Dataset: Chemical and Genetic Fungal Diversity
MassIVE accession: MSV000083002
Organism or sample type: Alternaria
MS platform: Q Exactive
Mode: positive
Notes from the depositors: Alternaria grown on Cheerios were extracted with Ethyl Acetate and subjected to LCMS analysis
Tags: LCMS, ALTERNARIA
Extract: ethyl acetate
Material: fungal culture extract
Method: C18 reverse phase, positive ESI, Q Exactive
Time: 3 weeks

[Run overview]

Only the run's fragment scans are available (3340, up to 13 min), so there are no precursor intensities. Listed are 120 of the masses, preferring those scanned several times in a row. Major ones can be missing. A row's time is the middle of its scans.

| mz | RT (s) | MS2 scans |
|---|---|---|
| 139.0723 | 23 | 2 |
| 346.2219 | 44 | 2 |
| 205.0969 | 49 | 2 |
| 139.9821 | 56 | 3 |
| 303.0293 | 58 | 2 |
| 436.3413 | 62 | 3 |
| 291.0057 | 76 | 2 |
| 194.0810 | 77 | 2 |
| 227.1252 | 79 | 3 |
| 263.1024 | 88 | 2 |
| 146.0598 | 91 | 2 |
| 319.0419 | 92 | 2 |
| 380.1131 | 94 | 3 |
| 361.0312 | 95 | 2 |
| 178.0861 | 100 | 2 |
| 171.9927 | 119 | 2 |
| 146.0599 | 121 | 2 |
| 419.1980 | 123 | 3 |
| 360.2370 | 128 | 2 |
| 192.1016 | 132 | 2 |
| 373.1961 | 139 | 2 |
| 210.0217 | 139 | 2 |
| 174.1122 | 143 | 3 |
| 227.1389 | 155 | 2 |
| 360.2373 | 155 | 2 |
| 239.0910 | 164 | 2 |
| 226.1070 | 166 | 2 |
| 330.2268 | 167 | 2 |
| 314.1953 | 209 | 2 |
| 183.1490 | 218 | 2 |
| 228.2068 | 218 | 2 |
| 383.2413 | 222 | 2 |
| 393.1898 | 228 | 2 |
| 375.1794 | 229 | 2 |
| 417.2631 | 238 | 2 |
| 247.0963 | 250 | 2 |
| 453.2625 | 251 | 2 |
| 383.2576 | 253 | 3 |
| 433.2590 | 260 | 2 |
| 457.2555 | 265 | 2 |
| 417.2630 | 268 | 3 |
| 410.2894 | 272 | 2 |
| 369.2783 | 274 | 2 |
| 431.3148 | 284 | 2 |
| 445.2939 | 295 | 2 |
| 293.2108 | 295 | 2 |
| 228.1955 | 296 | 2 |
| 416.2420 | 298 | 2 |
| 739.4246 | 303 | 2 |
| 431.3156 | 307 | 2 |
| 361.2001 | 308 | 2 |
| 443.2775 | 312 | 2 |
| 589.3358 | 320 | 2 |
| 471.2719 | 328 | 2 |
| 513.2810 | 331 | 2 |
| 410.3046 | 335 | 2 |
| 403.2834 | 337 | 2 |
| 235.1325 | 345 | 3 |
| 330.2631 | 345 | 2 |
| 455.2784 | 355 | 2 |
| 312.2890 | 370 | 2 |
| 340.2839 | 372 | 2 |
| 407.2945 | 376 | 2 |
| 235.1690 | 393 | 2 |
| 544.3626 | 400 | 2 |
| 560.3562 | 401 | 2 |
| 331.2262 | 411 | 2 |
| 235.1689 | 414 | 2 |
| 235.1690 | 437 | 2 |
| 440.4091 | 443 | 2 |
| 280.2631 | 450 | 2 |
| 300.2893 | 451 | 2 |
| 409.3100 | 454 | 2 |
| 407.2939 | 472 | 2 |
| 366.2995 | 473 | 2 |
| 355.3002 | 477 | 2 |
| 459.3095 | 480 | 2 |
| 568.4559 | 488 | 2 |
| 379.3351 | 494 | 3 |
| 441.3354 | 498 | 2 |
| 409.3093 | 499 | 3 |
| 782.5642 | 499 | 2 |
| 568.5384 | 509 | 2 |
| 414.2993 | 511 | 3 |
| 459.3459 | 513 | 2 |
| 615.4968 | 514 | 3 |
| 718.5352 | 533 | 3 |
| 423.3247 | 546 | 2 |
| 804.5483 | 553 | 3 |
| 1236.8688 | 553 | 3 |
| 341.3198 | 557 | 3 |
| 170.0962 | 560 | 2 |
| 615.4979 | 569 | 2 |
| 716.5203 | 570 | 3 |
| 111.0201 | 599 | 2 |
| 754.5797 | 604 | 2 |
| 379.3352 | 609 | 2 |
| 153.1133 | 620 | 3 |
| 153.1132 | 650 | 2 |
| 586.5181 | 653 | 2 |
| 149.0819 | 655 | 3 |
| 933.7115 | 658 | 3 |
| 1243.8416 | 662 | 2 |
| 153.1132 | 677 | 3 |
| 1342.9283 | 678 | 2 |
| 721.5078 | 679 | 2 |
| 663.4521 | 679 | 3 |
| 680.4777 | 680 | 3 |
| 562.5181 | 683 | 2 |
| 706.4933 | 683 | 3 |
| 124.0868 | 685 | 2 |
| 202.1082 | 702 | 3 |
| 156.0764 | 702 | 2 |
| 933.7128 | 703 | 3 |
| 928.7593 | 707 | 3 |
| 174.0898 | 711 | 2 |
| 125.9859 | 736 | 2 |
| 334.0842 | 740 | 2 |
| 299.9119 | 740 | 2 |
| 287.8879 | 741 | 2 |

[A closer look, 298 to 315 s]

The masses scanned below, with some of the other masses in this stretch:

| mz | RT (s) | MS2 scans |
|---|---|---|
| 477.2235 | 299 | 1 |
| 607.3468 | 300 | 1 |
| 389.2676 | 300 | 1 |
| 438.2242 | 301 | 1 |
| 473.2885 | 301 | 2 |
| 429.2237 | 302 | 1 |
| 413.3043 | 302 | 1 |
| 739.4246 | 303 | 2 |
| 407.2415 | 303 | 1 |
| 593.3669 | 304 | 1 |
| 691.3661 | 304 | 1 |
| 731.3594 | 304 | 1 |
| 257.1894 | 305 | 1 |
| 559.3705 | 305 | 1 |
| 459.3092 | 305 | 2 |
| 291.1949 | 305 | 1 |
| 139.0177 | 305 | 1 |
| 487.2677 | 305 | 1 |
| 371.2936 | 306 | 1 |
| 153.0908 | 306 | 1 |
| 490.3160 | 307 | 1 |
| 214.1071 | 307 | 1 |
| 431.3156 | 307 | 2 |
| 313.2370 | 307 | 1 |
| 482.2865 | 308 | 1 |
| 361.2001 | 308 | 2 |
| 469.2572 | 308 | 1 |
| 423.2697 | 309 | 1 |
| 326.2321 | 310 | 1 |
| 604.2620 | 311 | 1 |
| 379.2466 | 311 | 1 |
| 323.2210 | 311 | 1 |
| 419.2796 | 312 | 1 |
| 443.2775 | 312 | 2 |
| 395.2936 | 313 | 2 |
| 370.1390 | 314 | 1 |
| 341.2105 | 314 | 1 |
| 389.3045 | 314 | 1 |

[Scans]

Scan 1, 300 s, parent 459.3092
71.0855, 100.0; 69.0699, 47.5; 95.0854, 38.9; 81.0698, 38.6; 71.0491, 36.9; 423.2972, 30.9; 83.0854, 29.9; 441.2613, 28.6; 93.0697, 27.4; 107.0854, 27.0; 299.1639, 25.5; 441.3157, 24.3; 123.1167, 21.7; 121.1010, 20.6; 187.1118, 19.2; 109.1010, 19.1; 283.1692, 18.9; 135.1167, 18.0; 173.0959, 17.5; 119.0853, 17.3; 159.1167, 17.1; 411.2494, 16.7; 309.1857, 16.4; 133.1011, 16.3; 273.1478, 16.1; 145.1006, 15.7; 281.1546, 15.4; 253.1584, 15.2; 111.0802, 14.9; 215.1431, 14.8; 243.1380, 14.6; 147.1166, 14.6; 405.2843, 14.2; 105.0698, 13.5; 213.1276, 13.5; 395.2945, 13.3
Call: Ion C28H43O5+, likely [M+H]+ of C28H42O5; structure open. (p = 0.71).
Peak assignments: m/z 69.0699 C5H9+; m/z 71.0491 C4H7O+; m/z 71.0855 C5H11+; m/z 81.0698 C6H9+; m/z 83.0854 C6H11+; m/z 93.0697 C7H9+; m/z 95.0854 C7H11+; m/z 105.0698 C8H9+; m/z 107.0854 C8H11+; m/z 109.1010 C8H13+; m/z 111.0802 C7H11O+; m/z 119.0853 C9H11+; m/z 123.1167 C9H15+; m/z 133.1011 C10H13+; m/z 135.1167 C10H15+; m/z 145.1006 C11H13+; m/z 147.1166 C11H15+; m/z 159.1167 C12H15+; m/z 173.0959 C12H13O+; m/z 187.1118 C13H15O+; m/z 213.1276 C15H17O+; m/z 215.1431 C15H19O+; m/z 243.1380 C16H19O2+; m/z 253.1584 C18H21O+; m/z 273.1478 C17H21O3+; m/z 283.1692 C19H23O2+; m/z 299.1639 C19H23O3+; m/z 395.2945 C27H39O2+ loss of CH2O2 + H2O

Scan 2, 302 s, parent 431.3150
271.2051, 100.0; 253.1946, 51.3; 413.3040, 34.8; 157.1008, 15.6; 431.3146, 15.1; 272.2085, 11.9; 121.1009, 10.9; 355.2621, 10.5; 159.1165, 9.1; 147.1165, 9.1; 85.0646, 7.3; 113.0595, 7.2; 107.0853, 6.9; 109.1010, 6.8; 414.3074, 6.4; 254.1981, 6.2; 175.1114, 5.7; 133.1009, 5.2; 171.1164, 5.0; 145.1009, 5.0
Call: Ion formula C27H43O4+; adduct and structure open. (p = 1.00). Class: Steroids and steroid derivatives.
Peak assignments: m/z 85.0646 C5H9O+; m/z 107.0853 C8H11+; m/z 109.1010 C8H13+; m/z 113.0595 C6H9O2+; m/z 133.1009 C10H13+; m/z 145.1009 C11H13+; m/z 147.1165 C11H15+; m/z 157.1008 C12H13+; m/z 159.1165 C12H15+; m/z 171.1164 C13H15+; m/z 175.1114 C12H15O+; m/z 253.1946 C19H25+; m/z 271.2051 C19H27O+; m/z 355.2621 C24H35O2+ loss of C3H8O2; m/z 413.3040 C27H41O3+ loss of H2O; m/z 431.3146 C27H43O4+ precursor

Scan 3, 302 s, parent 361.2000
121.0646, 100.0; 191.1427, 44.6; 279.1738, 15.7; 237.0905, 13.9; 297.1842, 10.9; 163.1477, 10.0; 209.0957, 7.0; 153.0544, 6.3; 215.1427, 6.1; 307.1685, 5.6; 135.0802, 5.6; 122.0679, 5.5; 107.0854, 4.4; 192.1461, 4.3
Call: Ion formula C21H29O5+; adduct and structure open. (p = 1.00).
Peak assignments: m/z 107.0854 C8H11+; m/z 121.0646 C8H9O+; m/z 135.0802 C9H11O+; m/z 153.0544 C8H9O3+; m/z 163.1477 C12H19+; m/z 191.1427 C13H19O+; m/z 215.1427 C15H19O+; m/z 279.1738 C20H23O+; m/z 297.1842 C20H25O2+ loss of CH2O2 + H2O; m/z 307.1685 C21H23O2+ loss of 3 H2O

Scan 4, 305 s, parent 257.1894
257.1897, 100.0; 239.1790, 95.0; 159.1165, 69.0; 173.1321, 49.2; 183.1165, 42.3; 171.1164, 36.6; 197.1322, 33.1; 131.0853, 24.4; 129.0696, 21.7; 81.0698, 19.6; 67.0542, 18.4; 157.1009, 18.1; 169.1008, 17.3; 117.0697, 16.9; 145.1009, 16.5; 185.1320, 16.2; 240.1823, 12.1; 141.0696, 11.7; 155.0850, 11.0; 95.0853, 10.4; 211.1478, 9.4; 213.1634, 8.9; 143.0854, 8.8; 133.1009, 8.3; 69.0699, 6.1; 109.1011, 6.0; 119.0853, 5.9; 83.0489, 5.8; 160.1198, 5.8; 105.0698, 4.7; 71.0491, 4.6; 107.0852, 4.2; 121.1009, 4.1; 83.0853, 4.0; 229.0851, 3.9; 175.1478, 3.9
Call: Ion formula C18H25O+; adduct and structure open. (p = 1.00).
Peak assignments: m/z 67.0542 C5H7+; m/z 69.0699 C5H9+; m/z 71.0491 C4H7O+; m/z 81.0698 C6H9+; m/z 83.0489 C5H7O+; m/z 83.0853 C6H11+; m/z 95.0853 C7H11+; m/z 105.0698 C8H9+; m/z 107.0852 C8H11+; m/z 109.1011 C8H13+; m/z 117.0697 C9H9+; m/z 119.0853 C9H11+; m/z 129.0696 C10H9+; m/z 131.0853 C10H11+; m/z 133.1009 C10H13+; m/z 141.0696 C11H9+; m/z 143.0854 C11H11+; m/z 145.1009 C11H13+; m/z 155.0850 C12H11+; m/z 157.1009 C12H13+; m/z 159.1165 C12H15+ loss of C6H10O; m/z 169.1008 C13H13+ loss of C5H12O; m/z 171.1164 C13H15+ loss of C5H10O; m/z 173.1321 C13H17+ loss of C5H8O; m/z 175.1478 C13H19+ loss of C5H6O; m/z 183.1165 C14H15+ loss of C4H10O; m/z 185.1320 C14H17+ loss of C4H8O; m/z 197.1322 C15H17+ loss of C3H8O; m/z 211.1478 C16H19+ loss of C2H6O; m/z 213.1634 C16H21+ loss of C2H4O; m/z 239.1790 C18H23+ loss of H2O; m/z 257.1897 C18H25O+ precursor

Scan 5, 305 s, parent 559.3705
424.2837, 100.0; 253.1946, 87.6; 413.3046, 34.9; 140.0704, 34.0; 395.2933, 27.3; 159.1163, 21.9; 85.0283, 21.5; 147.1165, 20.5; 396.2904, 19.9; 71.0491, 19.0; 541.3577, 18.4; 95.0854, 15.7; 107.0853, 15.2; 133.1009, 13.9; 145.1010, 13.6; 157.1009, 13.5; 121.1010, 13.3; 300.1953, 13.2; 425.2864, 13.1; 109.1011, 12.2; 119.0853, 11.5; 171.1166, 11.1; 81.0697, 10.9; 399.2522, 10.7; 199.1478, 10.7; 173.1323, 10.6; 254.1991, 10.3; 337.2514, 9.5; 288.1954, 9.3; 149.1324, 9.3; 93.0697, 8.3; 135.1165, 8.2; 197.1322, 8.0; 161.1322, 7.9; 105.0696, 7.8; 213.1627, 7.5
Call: Fragments with one fitting formula: 173.1323 C13H17+, 171.1166 C13H15+, 161.1322 C12H17+, 159.1163 C12H15+, 157.1009 C12H13+, 149.1324 C11H17+, 147.1165 C11H15+, 145.1010 C11H13+, 140.0704 C7H10NO2+, 135.1165 C10H15+, 133.1009 C10H13+, 119.0853 C9H11+, 109.1011 C8H13+, 107.0853 C8H11+, 105.0696 C8H9+, 95.0854 C7H11+, 93.0697 C7H9+, 85.0283 C4H5O2+, 81.0697 C6H9+, 71.0491 C4H7O+. Tentative formulas, best first: C30H52N2NaO6+, score 0.23. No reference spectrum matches.

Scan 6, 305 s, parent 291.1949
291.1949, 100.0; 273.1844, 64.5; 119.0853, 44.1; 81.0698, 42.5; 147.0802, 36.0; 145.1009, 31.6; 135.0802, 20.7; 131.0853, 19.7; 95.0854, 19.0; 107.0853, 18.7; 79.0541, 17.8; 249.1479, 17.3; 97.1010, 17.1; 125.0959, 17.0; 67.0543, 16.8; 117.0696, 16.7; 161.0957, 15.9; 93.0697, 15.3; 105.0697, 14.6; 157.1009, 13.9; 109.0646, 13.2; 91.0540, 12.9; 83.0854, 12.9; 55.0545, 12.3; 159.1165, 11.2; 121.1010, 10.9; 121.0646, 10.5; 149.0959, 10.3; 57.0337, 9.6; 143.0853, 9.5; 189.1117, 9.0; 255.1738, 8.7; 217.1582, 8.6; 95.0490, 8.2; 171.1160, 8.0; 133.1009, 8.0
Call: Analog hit: FA 18:2;O3 | [M+H-2H2O]+ | delta -2.0157 | -H2. (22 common, 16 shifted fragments) Ion formula C18H27O3+. The formula is firmer than the structure.
Peak assignments: m/z 55.0545 C4H7+; m/z 67.0543 C5H7+; m/z 79.0541 C6H7+; m/z 81.0698 C6H9+; m/z 83.0854 C6H11+; m/z 91.0540 C7H7+; m/z 93.0697 C7H9+; m/z 95.0490 C6H7O+; m/z 95.0854 C7H11+; m/z 97.1010 C7H13+; m/z 105.0697 C8H9+; m/z 107.0853 C8H11+; m/z 109.0646 C7H9O+; m/z 117.0696 C9H9+; m/z 119.0853 C9H11+; m/z 121.0646 C8H9O+; m/z 125.0959 C8H13O+; m/z 131.0853 C10H11+; m/z 133.1009 C10H13+; m/z 135.0802 C9H11O+; m/z 143.0853 C11H11+; m/z 145.1009 C11H13+; m/z 147.0802 C10H11O+; m/z 149.0959 C10H13O+; m/z 157.1009 C12H13+; m/z 159.1165 C12H15+; m/z 161.0957 C11H13O+; m/z 171.1160 C13H15+; m/z 255.1738 C18H23O+ loss of 2 H2O; m/z 273.1844 C18H25O2+ loss of H2O; m/z 291.1949 C18H27O3+ precursor

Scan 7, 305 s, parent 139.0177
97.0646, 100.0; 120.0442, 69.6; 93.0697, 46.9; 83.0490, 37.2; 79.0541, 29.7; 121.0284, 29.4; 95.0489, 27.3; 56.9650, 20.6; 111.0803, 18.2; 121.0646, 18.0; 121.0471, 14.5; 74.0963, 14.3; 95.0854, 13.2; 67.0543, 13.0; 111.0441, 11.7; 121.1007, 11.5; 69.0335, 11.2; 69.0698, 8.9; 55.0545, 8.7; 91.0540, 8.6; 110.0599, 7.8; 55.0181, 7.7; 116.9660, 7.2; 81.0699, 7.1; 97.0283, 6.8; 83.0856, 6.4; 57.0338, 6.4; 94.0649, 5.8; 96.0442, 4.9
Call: Likely calcium adduct ion: CaC4H7N2O+. A better scan would help confirm this. (p = 0.77)

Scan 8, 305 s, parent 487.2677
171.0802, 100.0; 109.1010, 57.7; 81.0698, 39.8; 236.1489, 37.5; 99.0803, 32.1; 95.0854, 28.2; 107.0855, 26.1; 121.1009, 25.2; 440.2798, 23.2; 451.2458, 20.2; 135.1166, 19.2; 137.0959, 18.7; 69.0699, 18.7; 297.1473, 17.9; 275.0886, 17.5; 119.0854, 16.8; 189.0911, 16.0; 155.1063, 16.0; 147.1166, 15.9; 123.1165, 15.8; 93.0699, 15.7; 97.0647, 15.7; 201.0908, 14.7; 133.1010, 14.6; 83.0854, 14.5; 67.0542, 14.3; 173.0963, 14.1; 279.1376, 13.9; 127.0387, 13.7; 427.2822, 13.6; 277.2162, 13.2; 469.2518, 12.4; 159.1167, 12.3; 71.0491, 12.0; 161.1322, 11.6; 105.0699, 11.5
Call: Ion formula probably C28H39O7+. A better scan would help confirm this. (p = 0.89).
Peak assignments: m/z 67.0542 C5H7+; m/z 69.0699 C5H9+; m/z 71.0491 C4H7O+; m/z 81.0698 C6H9+; m/z 83.0854 C6H11+; m/z 93.0699 C7H9+; m/z 95.0854 C7H11+; m/z 97.0647 C6H9O+; m/z 99.0803 C6H11O+; m/z 105.0699 C8H9+; m/z 107.0855 C8H11+; m/z 109.1010 C8H13+; m/z 119.0854 C9H11+; m/z 123.1165 C9H15+; m/z 127.0387 C6H7O3+; m/z 133.1010 C10H13+; m/z 135.1166 C10H15+; m/z 137.0959 C9H13O+; m/z 147.1166 C11H15+; m/z 155.1063 C9H15O2+; m/z 159.1167 C12H15+; m/z 161.1322 C12H17+; m/z 171.0802 C12H11O+; m/z 173.0963 C12H13O+; m/z 189.0911 C12H13O2+; m/z 201.0908 C13H13O2+; m/z 277.2162 C18H29O2+; m/z 279.1376 C19H19O2+; m/z 297.1473 C19H21O3+; m/z 451.2458 C28H35O5+ loss of 2 H2O

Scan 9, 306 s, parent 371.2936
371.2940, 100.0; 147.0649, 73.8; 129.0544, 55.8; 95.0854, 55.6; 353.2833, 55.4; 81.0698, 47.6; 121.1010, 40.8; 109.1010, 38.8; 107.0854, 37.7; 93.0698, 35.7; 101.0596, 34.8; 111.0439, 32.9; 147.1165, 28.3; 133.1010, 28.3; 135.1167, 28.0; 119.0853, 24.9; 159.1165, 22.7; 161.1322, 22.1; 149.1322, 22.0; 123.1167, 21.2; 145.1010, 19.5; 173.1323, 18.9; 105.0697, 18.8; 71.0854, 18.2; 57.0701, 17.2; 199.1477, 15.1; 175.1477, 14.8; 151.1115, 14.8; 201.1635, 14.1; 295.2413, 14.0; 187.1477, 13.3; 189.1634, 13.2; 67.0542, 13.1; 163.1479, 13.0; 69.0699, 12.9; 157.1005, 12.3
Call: Ion formula C25H39O2+; adduct and structure open. (p = 1.00).
Peak assignments: m/z 57.0701 C4H9+; m/z 67.0542 C5H7+; m/z 69.0699 C5H9+; m/z 71.0854 C5H11+; m/z 81.0698 C6H9+; m/z 93.0698 C7H9+; m/z 95.0854 C7H11+; m/z 101.0596 C5H9O2+; m/z 105.0697 C8H9+; m/z 107.0854 C8H11+; m/z 109.1010 C8H13+; m/z 111.0439 C6H7O2+; m/z 119.0853 C9H11+; m/z 123.1167 C9H15+; m/z 133.1010 C10H13+; m/z 135.1167 C10H15+; m/z 145.1010 C11H13+; m/z 147.1165 C11H15+; m/z 149.1322 C11H17+; m/z 151.1115 C10H15O+; m/z 157.1005 C12H13+; m/z 159.1165 C12H15+; m/z 161.1322 C12H17+; m/z 163.1479 C12H19+; m/z 173.1323 C13H17+; m/z 175.1477 C13H19+; m/z 187.1477 C14H19+; m/z 189.1634 C14H21+; m/z 199.1477 C15H19+; m/z 201.1635 C15H21+; m/z 295.2413 C22H31+ loss of C3H8O2; m/z 353.2833 C25H37O+ loss of H2O; m/z 371.2940 C25H39O2+ precursor

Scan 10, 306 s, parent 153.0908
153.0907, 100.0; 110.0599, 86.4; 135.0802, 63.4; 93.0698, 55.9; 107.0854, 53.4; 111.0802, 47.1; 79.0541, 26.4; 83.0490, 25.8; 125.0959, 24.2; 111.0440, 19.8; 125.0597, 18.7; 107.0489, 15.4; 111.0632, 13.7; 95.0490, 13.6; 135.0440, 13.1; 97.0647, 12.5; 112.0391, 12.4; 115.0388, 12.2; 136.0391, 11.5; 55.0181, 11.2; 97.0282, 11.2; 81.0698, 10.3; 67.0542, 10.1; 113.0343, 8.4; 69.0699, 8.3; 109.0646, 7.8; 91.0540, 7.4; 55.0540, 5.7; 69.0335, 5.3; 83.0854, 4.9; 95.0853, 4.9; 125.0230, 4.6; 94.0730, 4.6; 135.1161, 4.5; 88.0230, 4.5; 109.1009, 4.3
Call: Ion formula C9H13O2+; adduct and structure open. (p = 1.00).
Peak assignments: m/z 55.0181 C3H3O+ loss of C6H10O; m/z 55.0540 C4H7+ loss of C5H6O2; m/z 67.0542 C5H7+ loss of C4H6O2; m/z 69.0335 C4H5O+ loss of C5H8O; m/z 69.0699 C5H9+ loss of C4H4O2; m/z 79.0541 C6H7+ loss of C3H6O2; m/z 81.0698 C6H9+ loss of C3H4O2; m/z 83.0490 C5H7O+ loss of C4H6O; m/z 83.0854 C6H11+ loss of C3H2O2; m/z 91.0540 C7H7+ loss of C2H6O2; m/z 93.0698 C7H9+ loss of C2H4O2; m/z 95.0490 C6H7O+ loss of C3H6O; m/z 95.0853 C7H11+ loss of C2H2O2; m/z 97.0282 C5H5O2+ loss of C4H8; m/z 97.0647 C6H9O+ loss of C3H4O; m/z 107.0489 C7H7O+ loss of C2H6O; m/z 107.0854 C8H11+ loss of CH2O2; m/z 109.0646 C7H9O+ loss of C2H4O; m/z 109.1009 C8H13+ loss of CO2; m/z 111.0440 C6H7O2+ loss of C3H6; m/z 111.0802 C7H11O+ loss of C2H2O; m/z 125.0597 C7H9O2+ loss of C2H4; m/z 125.0959 C8H13O+ loss of CO; m/z 135.0802 C9H11O+ loss of H2O; m/z 153.0907 C9H13O2+ precursor

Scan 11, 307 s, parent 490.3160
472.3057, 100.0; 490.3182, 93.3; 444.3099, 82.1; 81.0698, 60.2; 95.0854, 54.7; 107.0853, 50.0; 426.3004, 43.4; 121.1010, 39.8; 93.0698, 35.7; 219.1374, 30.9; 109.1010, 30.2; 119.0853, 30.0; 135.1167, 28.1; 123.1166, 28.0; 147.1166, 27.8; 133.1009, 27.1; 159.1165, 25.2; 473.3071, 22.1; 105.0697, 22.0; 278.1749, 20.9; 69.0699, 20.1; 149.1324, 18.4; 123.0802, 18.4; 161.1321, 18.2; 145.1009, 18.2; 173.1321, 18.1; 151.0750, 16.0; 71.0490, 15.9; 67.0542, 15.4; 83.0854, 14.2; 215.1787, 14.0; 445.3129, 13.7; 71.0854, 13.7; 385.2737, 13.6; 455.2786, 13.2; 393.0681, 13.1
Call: Ion formula C28H44NO6+; adduct and structure open. (p = 1.00).
Peak assignments: m/z 67.0542 C5H7+; m/z 69.0699 C5H9+; m/z 71.0490 C4H7O+; m/z 71.0854 C5H11+; m/z 81.0698 C6H9+; m/z 83.0854 C6H11+; m/z 93.0698 C7H9+; m/z 95.0854 C7H11+; m/z 105.0697 C8H9+; m/z 107.0853 C8H11+; m/z 109.1010 C8H13+; m/z 119.0853 C9H11+; m/z 123.0802 C8H11O+; m/z 123.1166 C9H15+; m/z 133.1009 C10H13+; m/z 135.1167 C10H15+; m/z 145.1009 C11H13+; m/z 147.1166 C11H15+; m/z 149.1324 C11H17+; m/z 151.0750 C9H11O2+; m/z 159.1165 C12H15+; m/z 161.1321 C12H17+; m/z 173.1321 C13H17+; m/z 215.1787 C16H23+; m/z 219.1374 C14H19O2+; m/z 278.1749 C16H24NO3+; m/z 385.2737 C25H37O3+; m/z 426.3004 C27H40NO3+ loss of CH2O2 + H2O; m/z 444.3099 C27H42NO4+ loss of CH2O2; m/z 455.2786 C28H39O5+ loss of H2O + NH3; m/z 472.3057 C28H42NO5+ loss of H2O; m/z 490.3182 C28H44NO6+ precursor

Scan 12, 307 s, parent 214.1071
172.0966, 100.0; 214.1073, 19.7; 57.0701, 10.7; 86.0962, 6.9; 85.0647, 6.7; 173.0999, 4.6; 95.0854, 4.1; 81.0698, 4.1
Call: Ion formula C10H16NO4+; adduct and structure open. (p = 1.00).
Peak assignments: m/z 57.0701 C4H9+; m/z 81.0698 C6H9+; m/z 85.0647 C5H9O+; m/z 86.0962 C5H12N+; m/z 95.0854 C7H11+; m/z 172.0966 C8H14NO3+ loss of C2H2O; m/z 214.1073 C10H16NO4+ precursor

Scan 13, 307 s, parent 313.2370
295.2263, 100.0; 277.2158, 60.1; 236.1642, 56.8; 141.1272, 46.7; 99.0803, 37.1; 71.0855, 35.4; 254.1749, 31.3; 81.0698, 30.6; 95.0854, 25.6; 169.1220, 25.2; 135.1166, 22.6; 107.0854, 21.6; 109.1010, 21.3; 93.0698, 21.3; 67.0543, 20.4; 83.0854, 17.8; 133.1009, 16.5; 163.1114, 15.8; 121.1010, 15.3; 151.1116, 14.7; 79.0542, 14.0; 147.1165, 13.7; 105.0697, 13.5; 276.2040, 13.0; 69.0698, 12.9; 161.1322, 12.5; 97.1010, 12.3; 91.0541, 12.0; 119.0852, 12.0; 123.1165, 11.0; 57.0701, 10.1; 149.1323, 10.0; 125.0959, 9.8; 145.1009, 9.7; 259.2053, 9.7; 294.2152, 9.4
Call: Ion formula C18H33O4+; adduct and structure open. (p = 1.00).
Peak assignments: m/z 57.0701 C4H9+; m/z 67.0543 C5H7+; m/z 69.0698 C5H9+; m/z 71.0855 C5H11+; m/z 79.0542 C6H7+; m/z 81.0698 C6H9+; m/z 83.0854 C6H11+; m/z 91.0541 C7H7+; m/z 93.0698 C7H9+; m/z 95.0854 C7H11+; m/z 97.1010 C7H13+; m/z 99.0803 C6H11O+; m/z 105.0697 C8H9+; m/z 107.0854 C8H11+; m/z 109.1010 C8H13+; m/z 119.0852 C9H11+; m/z 123.1165 C9H15+; m/z 125.0959 C8H13O+; m/z 133.1009 C10H13+; m/z 135.1166 C10H15+; m/z 141.1272 C9H17O+; m/z 145.1009 C11H13+; m/z 147.1165 C11H15+; m/z 149.1323 C11H17+; m/z 151.1116 C10H15O+; m/z 161.1322 C12H17+; m/z 163.1114 C11H15O+; m/z 169.1220 C10H17O2+; m/z 259.2053 C18H27O+ loss of 3 H2O; m/z 277.2158 C18H29O2+ loss of 2 H2O; m/z 295.2263 C18H31O3+ loss of H2O

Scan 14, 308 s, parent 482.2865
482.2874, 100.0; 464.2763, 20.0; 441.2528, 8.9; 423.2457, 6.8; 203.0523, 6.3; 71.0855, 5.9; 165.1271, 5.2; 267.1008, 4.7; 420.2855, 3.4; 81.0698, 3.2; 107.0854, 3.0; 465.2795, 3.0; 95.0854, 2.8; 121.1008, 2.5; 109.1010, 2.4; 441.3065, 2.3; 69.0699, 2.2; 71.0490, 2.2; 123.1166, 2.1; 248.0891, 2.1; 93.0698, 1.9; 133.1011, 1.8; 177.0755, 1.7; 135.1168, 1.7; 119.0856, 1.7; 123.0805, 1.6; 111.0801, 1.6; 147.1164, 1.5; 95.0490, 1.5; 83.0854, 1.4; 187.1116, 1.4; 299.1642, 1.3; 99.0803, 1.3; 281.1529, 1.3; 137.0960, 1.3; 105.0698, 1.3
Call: Mass differences fit H2O to 464.2763. Fragments with one fitting formula: 165.1271 C11H17O+, 147.1164 C11H15+, 137.0960 C9H13O+, 135.1168 C10H15+, 133.1011 C10H13+, 123.1166 C9H15+, 123.0805 C8H11O+, 119.0856 C9H11+, 111.0801 C7H11O+, 109.1010 C8H13+, 107.0854 C8H11+, 105.0698 C8H9+, 99.0803 C6H11O+, 95.0854 C7H11+, 95.0490 C6H7O+, 93.0698 C7H9+, 83.0854 C6H11+, 81.0698 C6H9+, 71.0855 C5H11+, 71.0490 C4H7O+, 69.0699 C5H9+. No confident formula. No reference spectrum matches.

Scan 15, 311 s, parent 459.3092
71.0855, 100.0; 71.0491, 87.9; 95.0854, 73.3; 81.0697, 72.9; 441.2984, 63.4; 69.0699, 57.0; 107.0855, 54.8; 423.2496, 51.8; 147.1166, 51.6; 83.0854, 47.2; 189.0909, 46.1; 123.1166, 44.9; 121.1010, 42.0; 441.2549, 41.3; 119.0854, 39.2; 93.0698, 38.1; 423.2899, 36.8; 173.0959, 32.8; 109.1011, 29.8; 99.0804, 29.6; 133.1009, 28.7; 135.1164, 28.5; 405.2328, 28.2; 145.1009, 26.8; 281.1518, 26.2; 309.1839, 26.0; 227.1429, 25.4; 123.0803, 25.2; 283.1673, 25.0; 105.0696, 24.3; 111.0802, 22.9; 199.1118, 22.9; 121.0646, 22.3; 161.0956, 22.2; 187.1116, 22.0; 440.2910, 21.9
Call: Ion formula C28H43O5+; adduct and structure open. (p = 1.00).
Peak assignments: m/z 69.0699 C5H9+; m/z 71.0491 C4H7O+; m/z 71.0855 C5H11+; m/z 81.0697 C6H9+; m/z 83.0854 C6H11+; m/z 93.0698 C7H9+; m/z 95.0854 C7H11+; m/z 99.0804 C6H11O+; m/z 105.0696 C8H9+; m/z 107.0855 C8H11+; m/z 109.1011 C8H13+; m/z 111.0802 C7H11O+; m/z 119.0854 C9H11+; m/z 121.0646 C8H9O+; m/z 123.0803 C8H11O+; m/z 123.1166 C9H15+; m/z 133.1009 C10H13+; m/z 135.1164 C10H15+; m/z 145.1009 C11H13+; m/z 147.1166 C11H15+; m/z 161.0956 C11H13O+; m/z 173.0959 C12H13O+; m/z 187.1116 C13H15O+; m/z 189.0909 C12H13O2+; m/z 199.1118 C14H15O+; m/z 227.1429 C16H19O+; m/z 423.2899 C28H39O3+ loss of 2 H2O; m/z 440.2910 C28H40O4+•; m/z 441.2984 C28H41O4+ loss of H2O

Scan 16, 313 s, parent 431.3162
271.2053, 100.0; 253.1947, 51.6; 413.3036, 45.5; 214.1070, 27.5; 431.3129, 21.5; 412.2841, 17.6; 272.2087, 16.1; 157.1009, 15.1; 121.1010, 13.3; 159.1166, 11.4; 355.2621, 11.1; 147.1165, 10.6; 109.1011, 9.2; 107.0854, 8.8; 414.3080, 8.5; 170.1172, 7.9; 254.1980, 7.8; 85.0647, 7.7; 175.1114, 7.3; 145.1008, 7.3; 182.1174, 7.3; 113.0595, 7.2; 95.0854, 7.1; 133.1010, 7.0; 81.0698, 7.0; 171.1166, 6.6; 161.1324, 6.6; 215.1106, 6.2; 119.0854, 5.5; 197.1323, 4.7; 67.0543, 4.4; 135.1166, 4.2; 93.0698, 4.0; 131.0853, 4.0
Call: Ion C27H43O4+, likely [M+H]+ of C27H42O4; structure open. (p = 0.98). Class: Steroids and steroid derivatives.
Peak assignments: m/z 67.0543 C5H7+; m/z 81.0698 C6H9+; m/z 85.0647 C5H9O+; m/z 93.0698 C7H9+; m/z 95.0854 C7H11+; m/z 107.0854 C8H11+; m/z 109.1011 C8H13+; m/z 113.0595 C6H9O2+; m/z 119.0854 C9H11+; m/z 131.0853 C10H11+; m/z 133.1010 C10H13+; m/z 135.1166 C10H15+; m/z 145.1008 C11H13+; m/z 147.1165 C11H15+; m/z 157.1009 C12H13+; m/z 159.1166 C12H15+; m/z 161.1324 C12H17+; m/z 171.1166 C13H15+; m/z 175.1114 C12H15O+; m/z 197.1323 C15H17+; m/z 253.1947 C19H25+; m/z 271.2053 C19H27O+; m/z 355.2621 C24H35O2+ loss of C3H8O2; m/z 413.3036 C27H41O3+ loss of H2O; m/z 431.3129 C27H43O4+ precursor

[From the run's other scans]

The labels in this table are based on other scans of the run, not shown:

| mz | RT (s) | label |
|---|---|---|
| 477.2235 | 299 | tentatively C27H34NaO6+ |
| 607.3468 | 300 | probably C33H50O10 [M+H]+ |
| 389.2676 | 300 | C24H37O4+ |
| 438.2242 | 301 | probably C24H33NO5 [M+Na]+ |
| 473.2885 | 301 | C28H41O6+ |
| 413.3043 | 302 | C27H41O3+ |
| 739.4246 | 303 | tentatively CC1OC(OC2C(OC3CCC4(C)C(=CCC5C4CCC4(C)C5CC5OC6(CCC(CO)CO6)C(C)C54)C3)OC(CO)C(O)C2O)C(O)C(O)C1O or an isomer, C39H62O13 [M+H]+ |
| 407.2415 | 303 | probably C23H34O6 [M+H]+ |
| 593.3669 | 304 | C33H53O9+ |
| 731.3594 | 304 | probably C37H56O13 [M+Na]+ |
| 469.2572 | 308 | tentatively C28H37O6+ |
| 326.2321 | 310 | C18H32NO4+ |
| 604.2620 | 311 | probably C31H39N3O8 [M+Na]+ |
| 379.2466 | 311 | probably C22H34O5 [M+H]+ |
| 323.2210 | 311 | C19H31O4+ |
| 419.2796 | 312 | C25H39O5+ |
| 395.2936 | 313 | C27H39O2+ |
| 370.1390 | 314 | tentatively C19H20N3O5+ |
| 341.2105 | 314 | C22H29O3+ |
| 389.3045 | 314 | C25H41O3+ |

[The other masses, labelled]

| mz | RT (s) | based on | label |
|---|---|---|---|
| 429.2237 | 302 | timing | probably [M+Na]+ of the molecule that gives 407.2415 (C23H34O6) |
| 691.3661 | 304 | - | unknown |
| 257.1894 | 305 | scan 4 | C18H25O+ |
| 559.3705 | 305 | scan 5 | unknown |
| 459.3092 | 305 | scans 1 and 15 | probably C28H42O5 [M+H]+ |
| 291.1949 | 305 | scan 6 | C18H27O3+ |
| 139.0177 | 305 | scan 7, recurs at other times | probably a calcium adduct ion (perhaps background, or a peak's tail) |
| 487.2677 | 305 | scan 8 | tentatively C28H39O7+ |
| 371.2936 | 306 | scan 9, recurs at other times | C25H39O2+ (perhaps background, or a peak's tail) |
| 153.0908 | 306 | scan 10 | C9H13O2+ |
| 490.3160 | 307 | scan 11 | C28H44NO6+ |
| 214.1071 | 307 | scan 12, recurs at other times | C10H16NO4+ (perhaps background, or a peak's tail) |
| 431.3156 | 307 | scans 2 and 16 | probably C27H42O4 [M+H]+ |
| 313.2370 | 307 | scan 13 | C18H33O4+ |
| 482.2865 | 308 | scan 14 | unknown |
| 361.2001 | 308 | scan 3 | C21H29O5+ |
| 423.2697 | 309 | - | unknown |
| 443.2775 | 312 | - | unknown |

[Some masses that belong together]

- At 303 s, 2 masses probably come from one molecule, C23H34O6: 407.2415 [M+H]+ and 429.2237 [M+Na]+.